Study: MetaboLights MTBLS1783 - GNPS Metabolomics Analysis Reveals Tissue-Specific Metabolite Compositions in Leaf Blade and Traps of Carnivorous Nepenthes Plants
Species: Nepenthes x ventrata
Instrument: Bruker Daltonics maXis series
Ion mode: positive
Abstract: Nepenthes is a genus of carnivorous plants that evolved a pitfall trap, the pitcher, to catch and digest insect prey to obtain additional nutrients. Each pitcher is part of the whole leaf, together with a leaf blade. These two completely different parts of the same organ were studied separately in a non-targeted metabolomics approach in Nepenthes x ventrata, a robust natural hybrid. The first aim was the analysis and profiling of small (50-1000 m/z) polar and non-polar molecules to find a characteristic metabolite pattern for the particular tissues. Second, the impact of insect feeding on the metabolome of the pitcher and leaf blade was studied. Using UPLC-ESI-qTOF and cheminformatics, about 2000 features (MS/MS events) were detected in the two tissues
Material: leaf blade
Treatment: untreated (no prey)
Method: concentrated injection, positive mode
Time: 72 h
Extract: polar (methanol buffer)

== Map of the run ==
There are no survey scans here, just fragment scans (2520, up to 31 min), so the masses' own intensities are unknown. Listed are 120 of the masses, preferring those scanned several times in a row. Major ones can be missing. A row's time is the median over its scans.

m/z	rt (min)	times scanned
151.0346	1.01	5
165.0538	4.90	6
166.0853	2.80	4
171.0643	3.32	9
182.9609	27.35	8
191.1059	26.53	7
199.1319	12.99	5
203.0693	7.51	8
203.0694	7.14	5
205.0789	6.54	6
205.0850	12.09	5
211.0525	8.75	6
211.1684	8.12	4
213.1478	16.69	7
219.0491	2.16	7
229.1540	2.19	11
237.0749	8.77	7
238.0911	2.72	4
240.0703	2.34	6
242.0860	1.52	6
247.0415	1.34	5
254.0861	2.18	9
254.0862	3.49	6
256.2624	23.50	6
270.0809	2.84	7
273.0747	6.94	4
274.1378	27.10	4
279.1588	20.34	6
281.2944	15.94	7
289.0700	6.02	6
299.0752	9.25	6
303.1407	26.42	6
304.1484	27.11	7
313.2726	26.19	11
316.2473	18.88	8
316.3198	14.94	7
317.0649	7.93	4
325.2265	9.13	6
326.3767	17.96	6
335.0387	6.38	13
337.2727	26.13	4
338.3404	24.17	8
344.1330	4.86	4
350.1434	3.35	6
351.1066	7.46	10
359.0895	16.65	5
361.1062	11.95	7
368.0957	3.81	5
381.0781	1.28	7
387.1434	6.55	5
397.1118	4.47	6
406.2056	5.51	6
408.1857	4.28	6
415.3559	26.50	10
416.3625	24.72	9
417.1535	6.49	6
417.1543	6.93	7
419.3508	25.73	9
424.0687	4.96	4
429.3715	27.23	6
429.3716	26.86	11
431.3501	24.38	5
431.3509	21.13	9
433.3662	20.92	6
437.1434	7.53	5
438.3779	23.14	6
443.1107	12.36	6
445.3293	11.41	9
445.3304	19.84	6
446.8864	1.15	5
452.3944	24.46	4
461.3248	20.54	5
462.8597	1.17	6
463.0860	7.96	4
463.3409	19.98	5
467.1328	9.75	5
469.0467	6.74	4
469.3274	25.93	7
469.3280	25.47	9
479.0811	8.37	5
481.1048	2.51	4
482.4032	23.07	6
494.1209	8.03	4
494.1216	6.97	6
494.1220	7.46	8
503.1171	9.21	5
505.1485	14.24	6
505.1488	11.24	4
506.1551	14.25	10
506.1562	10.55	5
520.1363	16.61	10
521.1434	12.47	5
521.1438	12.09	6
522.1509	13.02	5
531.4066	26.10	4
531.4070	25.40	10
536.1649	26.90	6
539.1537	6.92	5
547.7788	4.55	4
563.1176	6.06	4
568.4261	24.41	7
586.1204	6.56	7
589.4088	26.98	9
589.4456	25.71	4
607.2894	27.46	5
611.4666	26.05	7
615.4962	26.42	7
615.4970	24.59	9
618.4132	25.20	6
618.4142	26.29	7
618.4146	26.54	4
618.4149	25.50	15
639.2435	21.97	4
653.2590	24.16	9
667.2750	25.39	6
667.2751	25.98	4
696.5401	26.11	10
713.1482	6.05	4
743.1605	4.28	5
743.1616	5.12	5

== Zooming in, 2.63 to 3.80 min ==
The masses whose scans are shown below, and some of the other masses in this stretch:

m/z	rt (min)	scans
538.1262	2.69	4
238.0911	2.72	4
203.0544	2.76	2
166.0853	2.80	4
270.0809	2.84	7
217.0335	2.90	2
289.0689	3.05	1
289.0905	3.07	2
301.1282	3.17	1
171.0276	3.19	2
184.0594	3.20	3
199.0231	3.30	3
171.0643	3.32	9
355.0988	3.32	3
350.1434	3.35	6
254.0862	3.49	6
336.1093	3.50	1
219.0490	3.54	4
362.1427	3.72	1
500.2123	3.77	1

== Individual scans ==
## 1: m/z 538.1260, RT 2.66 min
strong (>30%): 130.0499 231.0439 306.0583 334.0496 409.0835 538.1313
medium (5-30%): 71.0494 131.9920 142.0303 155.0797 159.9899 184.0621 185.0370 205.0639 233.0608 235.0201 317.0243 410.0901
Precursor loses C5H7NO3 to 409.0835. Low-mass fragments fit 130.0499 C5H8NO3+.

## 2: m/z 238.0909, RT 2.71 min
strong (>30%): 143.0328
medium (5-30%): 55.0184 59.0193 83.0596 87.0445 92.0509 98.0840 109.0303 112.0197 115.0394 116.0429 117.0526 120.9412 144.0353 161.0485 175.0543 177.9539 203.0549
C8H16NO7+; most likely C8H12O7 as [M+NH4]+. No structure assigned. A better scan would help confirm this.
Peaks: 203.0549: C8H11O6+ (H2O + NH3 lost); 143.0328: C6H7O4+; 115.0394: C5H7O3+ (C3H9NO4 lost); 87.0445: C4H7O2+ (C4H9NO5 lost); 55.0184: C3H3O+ (C5H13NO6 lost)

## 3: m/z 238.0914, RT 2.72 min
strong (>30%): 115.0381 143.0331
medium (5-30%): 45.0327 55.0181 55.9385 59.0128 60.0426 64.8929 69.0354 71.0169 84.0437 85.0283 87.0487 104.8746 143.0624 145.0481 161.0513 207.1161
Ion formula probably C8H16NO7+.
Possible structures for C8H12O7 [M+NH4]+ (probability): dimethyl citrate, COC(=O)CC(O)(CC(=O)O)C(=O)OC, p=0.18; something else, p=0.82
Peaks: 145.0481: C6H9O4+ (C2H7NO3 lost); 143.0331: C6H7O4+; 115.0381: C5H7O3+ (C3H9NO4 lost); 85.0283: C4H5O2+ (C4H11NO5 lost); 59.0128: C2H3O2+ (C6H13NO5 lost); 55.0181: C3H3O+ (C5H13NO6 lost); 45.0327: C2H5O+ (C6H11NO6 lost)

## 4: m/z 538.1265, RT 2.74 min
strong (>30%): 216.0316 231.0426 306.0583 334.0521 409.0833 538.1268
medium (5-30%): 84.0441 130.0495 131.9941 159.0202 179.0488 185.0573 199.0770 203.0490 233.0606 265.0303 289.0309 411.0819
Precursor loses C5H7NO3 to 409.0833. Low-mass fragments fit 130.0495 C5H8NO3+, 84.0441 C4H6NO+.

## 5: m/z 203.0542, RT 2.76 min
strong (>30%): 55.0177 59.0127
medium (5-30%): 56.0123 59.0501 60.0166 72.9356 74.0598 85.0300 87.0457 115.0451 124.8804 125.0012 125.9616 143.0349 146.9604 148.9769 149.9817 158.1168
Comes out with scan 2, and the two masses fit one molecule, C8H12O7, as [M+NH4]+ there and [M+H-H2O]+ here. That would make the ion C8H11O6+.
Peaks: 59.0501: C3H7O+ (C5H4O5 lost); 59.0127: C2H3O2+ (C6H8O4 lost); 55.0177: C3H3O+ (C5H8O5 lost)

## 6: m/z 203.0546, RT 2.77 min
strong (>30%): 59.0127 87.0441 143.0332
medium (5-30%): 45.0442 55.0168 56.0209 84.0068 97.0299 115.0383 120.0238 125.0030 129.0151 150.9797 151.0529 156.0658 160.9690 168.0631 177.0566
Comes out with scan 2, and the two masses fit one molecule, C8H12O7, as [M+NH4]+ there and [M+H-H2O]+ here. So this ion is probably C8H11O6+.
Peaks: 143.0332: C6H7O4+ (C2H4O2 lost); 115.0383: C5H7O3+ (C3H4O3 lost); 87.0441: C4H7O2+ (C4H4O4 lost); 59.0127: C2H3O2+ (C6H8O4 lost); 55.0168: C3H3O+ (C5H8O5 lost)

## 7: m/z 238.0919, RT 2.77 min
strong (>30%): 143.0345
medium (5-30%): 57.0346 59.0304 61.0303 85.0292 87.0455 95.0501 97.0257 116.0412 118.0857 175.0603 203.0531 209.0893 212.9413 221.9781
C8H16NO7+; most likely C8H12O7 as [M+NH4]+. No structure assigned. A better scan would help confirm this.
Peaks: 203.0531: C8H11O6+ (H2O + NH3 lost); 175.0603: C7H11O5+ (CH5NO2 lost); 143.0345: C6H7O4+; 95.0501: C6H7O+; 85.0292: C4H5O2+ (C4H11NO5 lost); 57.0346: C3H5O+ (C5H11NO6 lost)

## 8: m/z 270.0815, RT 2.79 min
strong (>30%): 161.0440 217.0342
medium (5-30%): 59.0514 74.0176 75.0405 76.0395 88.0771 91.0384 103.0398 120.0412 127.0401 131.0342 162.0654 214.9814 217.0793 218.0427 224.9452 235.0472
C8H16NO9+; most likely C8H12O9 as [M+NH4]+. No structure assigned.
Peaks: 218.0427: C8H10O7+•; 217.0342: C8H9O7+ (2 H2O + NH3 lost); 161.0440: C6H9O5+ (C2H7NO4 lost); 131.0342: C5H7O4+ (C3H9NO5 lost); 103.0398: C4H7O3+ (C4H9NO6 lost); 91.0384: C3H7O3+ (C5H9NO6 lost)

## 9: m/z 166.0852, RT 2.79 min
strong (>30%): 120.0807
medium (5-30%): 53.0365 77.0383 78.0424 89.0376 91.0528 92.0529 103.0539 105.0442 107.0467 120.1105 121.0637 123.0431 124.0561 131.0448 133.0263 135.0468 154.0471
C9H12NO2+; most likely C9H11NO2 as [M+H]+. No structure assigned.
Peaks: 123.0431: C7H7O2+ (C2H5N lost); 121.0637: C8H9O+ (CH3NO lost); 120.0807: C8H10N+ (CH2O2 lost); 103.0539: C8H7+ (CH5NO2 lost); 91.0528: C7H7+ (C2H5NO2 lost); 89.0376: C7H5+ (C2H7NO2 lost); 77.0383: C6H5+ (C3H7NO2 lost)

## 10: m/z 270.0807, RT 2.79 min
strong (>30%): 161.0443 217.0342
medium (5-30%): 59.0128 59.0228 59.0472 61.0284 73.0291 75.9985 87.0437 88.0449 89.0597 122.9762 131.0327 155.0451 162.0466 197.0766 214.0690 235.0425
C8H16NO9+; most likely C8H12O9 as [M+NH4]+. No structure assigned.
Peaks: 235.0425: C8H11O8+ (H2O + NH3 lost); 217.0342: C8H9O7+ (2 H2O + NH3 lost); 161.0443: C6H9O5+ (C2H7NO4 lost); 131.0327: C5H7O4+ (C3H9NO5 lost); 89.0597: C4H9O2+ (C4H7NO7 lost); 87.0437: C4H7O2+ (C4H9NO7 lost); 73.0291: C3H5O2+ (C5H11NO7 lost); 61.0284: C2H5O2+; 59.0128: C2H3O2+

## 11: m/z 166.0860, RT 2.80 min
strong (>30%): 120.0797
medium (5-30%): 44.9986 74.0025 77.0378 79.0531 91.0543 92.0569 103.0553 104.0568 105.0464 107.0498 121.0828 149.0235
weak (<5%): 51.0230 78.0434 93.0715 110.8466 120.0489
[M+H]+ of C9H11NO2, probably Phenylalanine, NC(Cc1ccccc1)C(=O)O. Class: Carboxylic acids and derivatives.
Possible structures for C9H11NO2 [M+H]+ (probability): Phenylalanine, NC(Cc1ccccc1)C(=O)O, p=0.89; something else, p=0.11
Peaks: 120.0797: C8H10N+ phenylalanine immonium; 91.0543: C7H7+ benzyl/tropylium; 79.0531: C6H7+ from *c1ccccc1; 77.0378: C6H5+ phenyl; 51.0230: C4H3+ (C5H9NO2 lost)

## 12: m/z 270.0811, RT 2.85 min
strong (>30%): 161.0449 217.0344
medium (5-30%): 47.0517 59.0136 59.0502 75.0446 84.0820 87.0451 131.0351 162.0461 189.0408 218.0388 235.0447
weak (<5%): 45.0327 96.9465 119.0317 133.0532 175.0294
C8H16NO9+; most likely C8H12O9 as [M+NH4]+. No structure assigned.
Peaks: 235.0447: C8H11O8+ (H2O + NH3 lost); 217.0344: C8H9O7+ (2 H2O + NH3 lost); 161.0449: C6H9O5+ (C2H7NO4 lost); 75.0446: C3H7O2+ (C5H9NO7 lost); 59.0502: C3H7O+; 59.0136: C2H3O2+; 45.0327: C2H5O+

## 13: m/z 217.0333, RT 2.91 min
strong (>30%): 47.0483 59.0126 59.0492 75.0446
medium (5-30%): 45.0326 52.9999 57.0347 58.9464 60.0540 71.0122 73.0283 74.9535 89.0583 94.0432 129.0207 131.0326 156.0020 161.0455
Appears at about the same time as scan 8, and together they fit one molecule, C8H12O9, as [M+NH4]+ there and [M+H-2H2O]+ here. The ion is then C8H9O7+.

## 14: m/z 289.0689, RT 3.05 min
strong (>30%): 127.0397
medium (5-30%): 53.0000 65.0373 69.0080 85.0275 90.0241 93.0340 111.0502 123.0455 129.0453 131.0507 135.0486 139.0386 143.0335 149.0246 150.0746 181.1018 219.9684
Ion formula probably C15H13O6+. The call may need more than this one scan.
Peaks: 143.0335: C6H7O4+ (C9H6O2 lost); 139.0386: C7H7O3+ (C8H6O3 lost); 127.0397: C6H7O3+ (C9H6O3 lost); 93.0340: C6H5O+ (C9H8O5 lost); 85.0275: C4H5O2+; 65.0373: C5H5+

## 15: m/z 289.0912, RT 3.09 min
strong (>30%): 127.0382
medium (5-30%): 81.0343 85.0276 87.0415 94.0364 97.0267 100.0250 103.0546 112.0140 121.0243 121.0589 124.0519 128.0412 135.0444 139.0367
Ion formula C12H17O8+; adduct and structure open.
Peaks: 135.0444: C8H7O2+ (C4H10O6 lost); 127.0382: C6H7O3+ (C6H10O5 lost); 103.0546: C8H7+ (C4H10O8 lost); 85.0276: C4H5O2+; 81.0343: C5H5O+

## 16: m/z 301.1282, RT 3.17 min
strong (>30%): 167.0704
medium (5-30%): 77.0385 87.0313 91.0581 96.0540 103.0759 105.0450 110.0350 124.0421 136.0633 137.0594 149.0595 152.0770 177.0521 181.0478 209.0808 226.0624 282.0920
Ion formula probably C14H21O7+. A better scan would help confirm this.
Peaks: 209.0808: C11H13O4+ (C3H8O3 lost); 181.0478: C9H9O4+ (C5H12O3 lost); 167.0704: C9H11O3+ (C5H10O4 lost); 149.0595: C9H9O2+ (C5H12O5 lost); 137.0594: C8H9O2+ (C6H12O5 lost); 110.0350: C6H6O2+•; 103.0759: C5H11O2+ (C9H10O5 lost); 77.0385: C6H5+

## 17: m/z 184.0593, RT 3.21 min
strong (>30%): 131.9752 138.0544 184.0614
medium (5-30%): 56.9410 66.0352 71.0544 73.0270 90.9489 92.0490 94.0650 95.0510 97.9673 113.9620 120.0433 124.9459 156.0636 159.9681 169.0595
C8H10NO4+; most likely C8H9NO4 as [M+H]+. No structure assigned.
Peaks: 184.0614: precursor; 138.0544: C7H8NO2+ (CH2O2 lost); 120.0433: C7H6NO+ (CH2O2 + H2O lost); 94.0650: C6H8N+ (C2H2O4 lost); 92.0490: C6H6N+ (C2H4O4 lost); 73.0270: C3H5O2+ (C5H5NO2 lost)

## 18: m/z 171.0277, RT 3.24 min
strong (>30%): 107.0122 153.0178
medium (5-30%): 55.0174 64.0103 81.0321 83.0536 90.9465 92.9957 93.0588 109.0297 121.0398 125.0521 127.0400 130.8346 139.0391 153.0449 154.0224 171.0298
C7H7O5+; most likely C7H6O5 as [M+H]+. No structure assigned.

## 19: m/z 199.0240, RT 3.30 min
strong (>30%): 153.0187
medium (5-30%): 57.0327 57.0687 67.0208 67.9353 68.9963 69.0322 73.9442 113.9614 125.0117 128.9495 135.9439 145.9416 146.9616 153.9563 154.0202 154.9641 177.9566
C8H7O6+; most likely C8H6O6 as [M+H]+. No structure assigned. A better scan would help confirm this.
Peaks: 153.0187: C7H5O4+ (CH2O2 lost); 69.0322: C4H5O+ (C4H2O5 lost); 68.9963: C3HO2+ (C5H6O4 lost)

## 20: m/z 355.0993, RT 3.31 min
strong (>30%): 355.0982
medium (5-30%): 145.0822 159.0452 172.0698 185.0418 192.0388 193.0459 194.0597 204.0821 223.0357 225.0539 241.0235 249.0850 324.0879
Ion formula probably C14H20NaO9+.

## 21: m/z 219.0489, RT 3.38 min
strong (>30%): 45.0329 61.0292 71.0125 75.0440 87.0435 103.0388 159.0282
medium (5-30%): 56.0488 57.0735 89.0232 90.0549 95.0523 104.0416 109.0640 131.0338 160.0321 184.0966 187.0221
C8H11O7+; most likely C8H10O7 as [M+H]+. No structure assigned.
Peaks: 187.0221: C7H7O6+ (CH4O lost); 159.0282: C6H7O5+ (C2H4O2 lost); 131.0338: C5H7O4+ (C3H4O3 lost); 103.0388: C4H7O3+ (C4H4O4 lost); 89.0232: C3H5O3+ (C5H6O4 lost); 87.0435: C4H7O2+ (C4H4O5 lost); 75.0440: C3H7O2+ (C5H4O5 lost); 71.0125: C3H3O2+ (C5H8O5 lost); 61.0292: C2H5O2+ (C6H6O5 lost); 45.0329: C2H5O+ (C6H6O6 lost)

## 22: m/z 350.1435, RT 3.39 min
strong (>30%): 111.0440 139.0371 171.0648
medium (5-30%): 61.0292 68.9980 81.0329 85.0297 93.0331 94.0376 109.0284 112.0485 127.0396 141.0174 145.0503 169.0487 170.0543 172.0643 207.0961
C14H24NO9+; most likely C14H20O9 as [M+NH4]+. No structure assigned.
Possible structures for C14H20O9 [M+NH4]+ (probability): Koaburaside, COc1cc(OC2OC(CO)C(O)C(O)C2O)cc(OC)c1O, p=0.19; Leonuriside A, COc1cc(O)cc(OC)c1OC1OC(CO)C(O)C(O)C1O, p=0.04; COc1ccc(O)c(OC2OC(CO)C(O)C(O)C2O)c1OC, p=0.04; something else, p=0.73
Peaks: 171.0648: C8H11O4+ (C6H13NO5 lost); 169.0487: C8H9O4+ (C6H15NO5 lost); 145.0503: C6H9O4+; 141.0174: C6H5O4+; 127.0396: C6H7O3+; 111.0440: C6H7O2+; 109.0284: C6H5O2+; 93.0331: C6H5O+; 81.0329: C5H5O+; 68.9980: C3HO2+; 61.0292: C2H5O2+

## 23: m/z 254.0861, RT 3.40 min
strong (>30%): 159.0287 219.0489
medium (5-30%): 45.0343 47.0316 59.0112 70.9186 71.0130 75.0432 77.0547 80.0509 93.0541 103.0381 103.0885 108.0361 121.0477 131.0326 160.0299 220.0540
Ion formula probably C8H16NO8+.
Possible structures for C8H12O8 [M+NH4]+ (probability): 6-acetyloxy-glucuronic acid, CC(=O)OC1OC(C(=O)O)C(O)C(O)C1O, p=0.17; 2-(1-carboxyethoxy)-3-methoxybutanedioic acid, COC(C(=O)O)C(OC(C)C(=O)O)C(=O)O, p=0.04; something else, p=0.79
Peaks: 219.0489: C8H11O7+ (H2O + NH3 lost); 159.0287: C6H7O5+; 131.0326: C5H7O4+ (C3H9NO4 lost); 103.0381: C4H7O3+ (C4H9NO5 lost); 93.0541: C3H9O3+ (C5H7NO5 lost); 75.0432: C3H7O2+ (C5H9NO6 lost); 71.0130: C3H3O2+ (C5H13NO6 lost); 45.0343: C2H5O+

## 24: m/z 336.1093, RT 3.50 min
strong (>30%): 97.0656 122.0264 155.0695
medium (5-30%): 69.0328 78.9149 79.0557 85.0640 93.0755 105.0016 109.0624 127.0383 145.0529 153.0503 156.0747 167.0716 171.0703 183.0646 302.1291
Low-mass fragments fit 97.0656 C6H9O+.

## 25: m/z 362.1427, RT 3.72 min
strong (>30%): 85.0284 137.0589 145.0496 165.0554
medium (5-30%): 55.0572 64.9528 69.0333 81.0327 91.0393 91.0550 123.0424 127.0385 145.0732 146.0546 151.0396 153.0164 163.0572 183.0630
C15H24NO9+; most likely C15H20O9 as [M+NH4]+. No structure assigned.
Peaks: 165.0554: C9H9O3+ (C6H15NO6 lost); 151.0396: C8H7O3+; 145.0496: C6H9O4+; 137.0589: C8H9O2+; 127.0385: C6H7O3+; 91.0550: C7H7+; 91.0393: C3H7O3+; 85.0284: C4H5O2+; 81.0327: C5H5O+; 69.0333: C4H5O+

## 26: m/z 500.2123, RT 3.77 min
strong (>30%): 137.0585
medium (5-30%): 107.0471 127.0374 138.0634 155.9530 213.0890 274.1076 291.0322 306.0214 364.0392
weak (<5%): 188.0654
C23H34NO11+; most likely C23H30O11 as [M+NH4]+. No structure assigned. A better scan would help confirm this.
Possible structures for C23H30O11 [M+NH4]+ (probability): Hovetrichoside A, COc1cc(C(CO)C(OC2OC(CO)C(O)C(O)C2O)c2ccc(O)c(OC)c2)ccc1O, p=0.09; COc1cc(C(CO)C(O)c2ccc(OC3OC(CO)C(O)C(O)C3O)c(OC)c2)ccc1O, p=0.09; something else, p=0.82
Peaks: 291.0322: C10H11O10+; 274.1076: C15H16NO4+; 213.0890: C14H13O2+; 137.0585: C8H9O2+; 127.0374: C6H7O3+

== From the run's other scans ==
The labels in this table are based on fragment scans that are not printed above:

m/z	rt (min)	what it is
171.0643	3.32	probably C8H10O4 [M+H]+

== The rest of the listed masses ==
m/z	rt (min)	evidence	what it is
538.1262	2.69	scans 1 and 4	unlabelled
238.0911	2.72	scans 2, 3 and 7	probably C8H12O7 [M+NH4]+
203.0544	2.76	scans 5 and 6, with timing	probably [M+H-H2O]+ of the molecule that gives 238.0911 (C8H12O7)
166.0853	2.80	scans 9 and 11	likely Phenylalanine, C9H11NO2 [M+H]+
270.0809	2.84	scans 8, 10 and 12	probably C8H12O9 [M+NH4]+
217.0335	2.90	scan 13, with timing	probably [M+H-2H2O]+ of the molecule that gives 270.0809 (C8H12O9)
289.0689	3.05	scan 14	tentatively C15H13O6+
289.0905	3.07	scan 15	C12H17O8+
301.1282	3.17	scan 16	tentatively C14H21O7+
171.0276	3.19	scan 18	probably C7H6O5 [M+H]+
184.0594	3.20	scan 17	probably C8H9NO4 [M+H]+
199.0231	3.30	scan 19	probably C8H6O6 [M+H]+
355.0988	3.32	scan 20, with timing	probably [M+Na]+ of the molecule that gives 350.1434 (C14H20O9)
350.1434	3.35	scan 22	probably C14H20O9 [M+NH4]+
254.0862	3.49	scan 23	tentatively C8H16NO8+
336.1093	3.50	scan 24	unlabelled
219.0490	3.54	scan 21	probably C8H10O7 [M+H]+
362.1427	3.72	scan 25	probably C15H20O9 [M+NH4]+
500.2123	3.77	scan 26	probably C23H30O11 [M+NH4]+

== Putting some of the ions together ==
- At 2.72 min, 2 masses probably come from one molecule, C8H12O7: 238.0911 [M+NH4]+ and 203.0544 [M+H-H2O]+.
- At 2.84 min, 2 masses probably come from one molecule, C8H12O9: 270.0809 [M+NH4]+ and 217.0335 [M+H-2H2O]+.
- At 3.35 min, 2 masses probably come from one molecule, C14H20O9: 350.1434 [M+NH4]+ and 355.0988 [M+Na]+.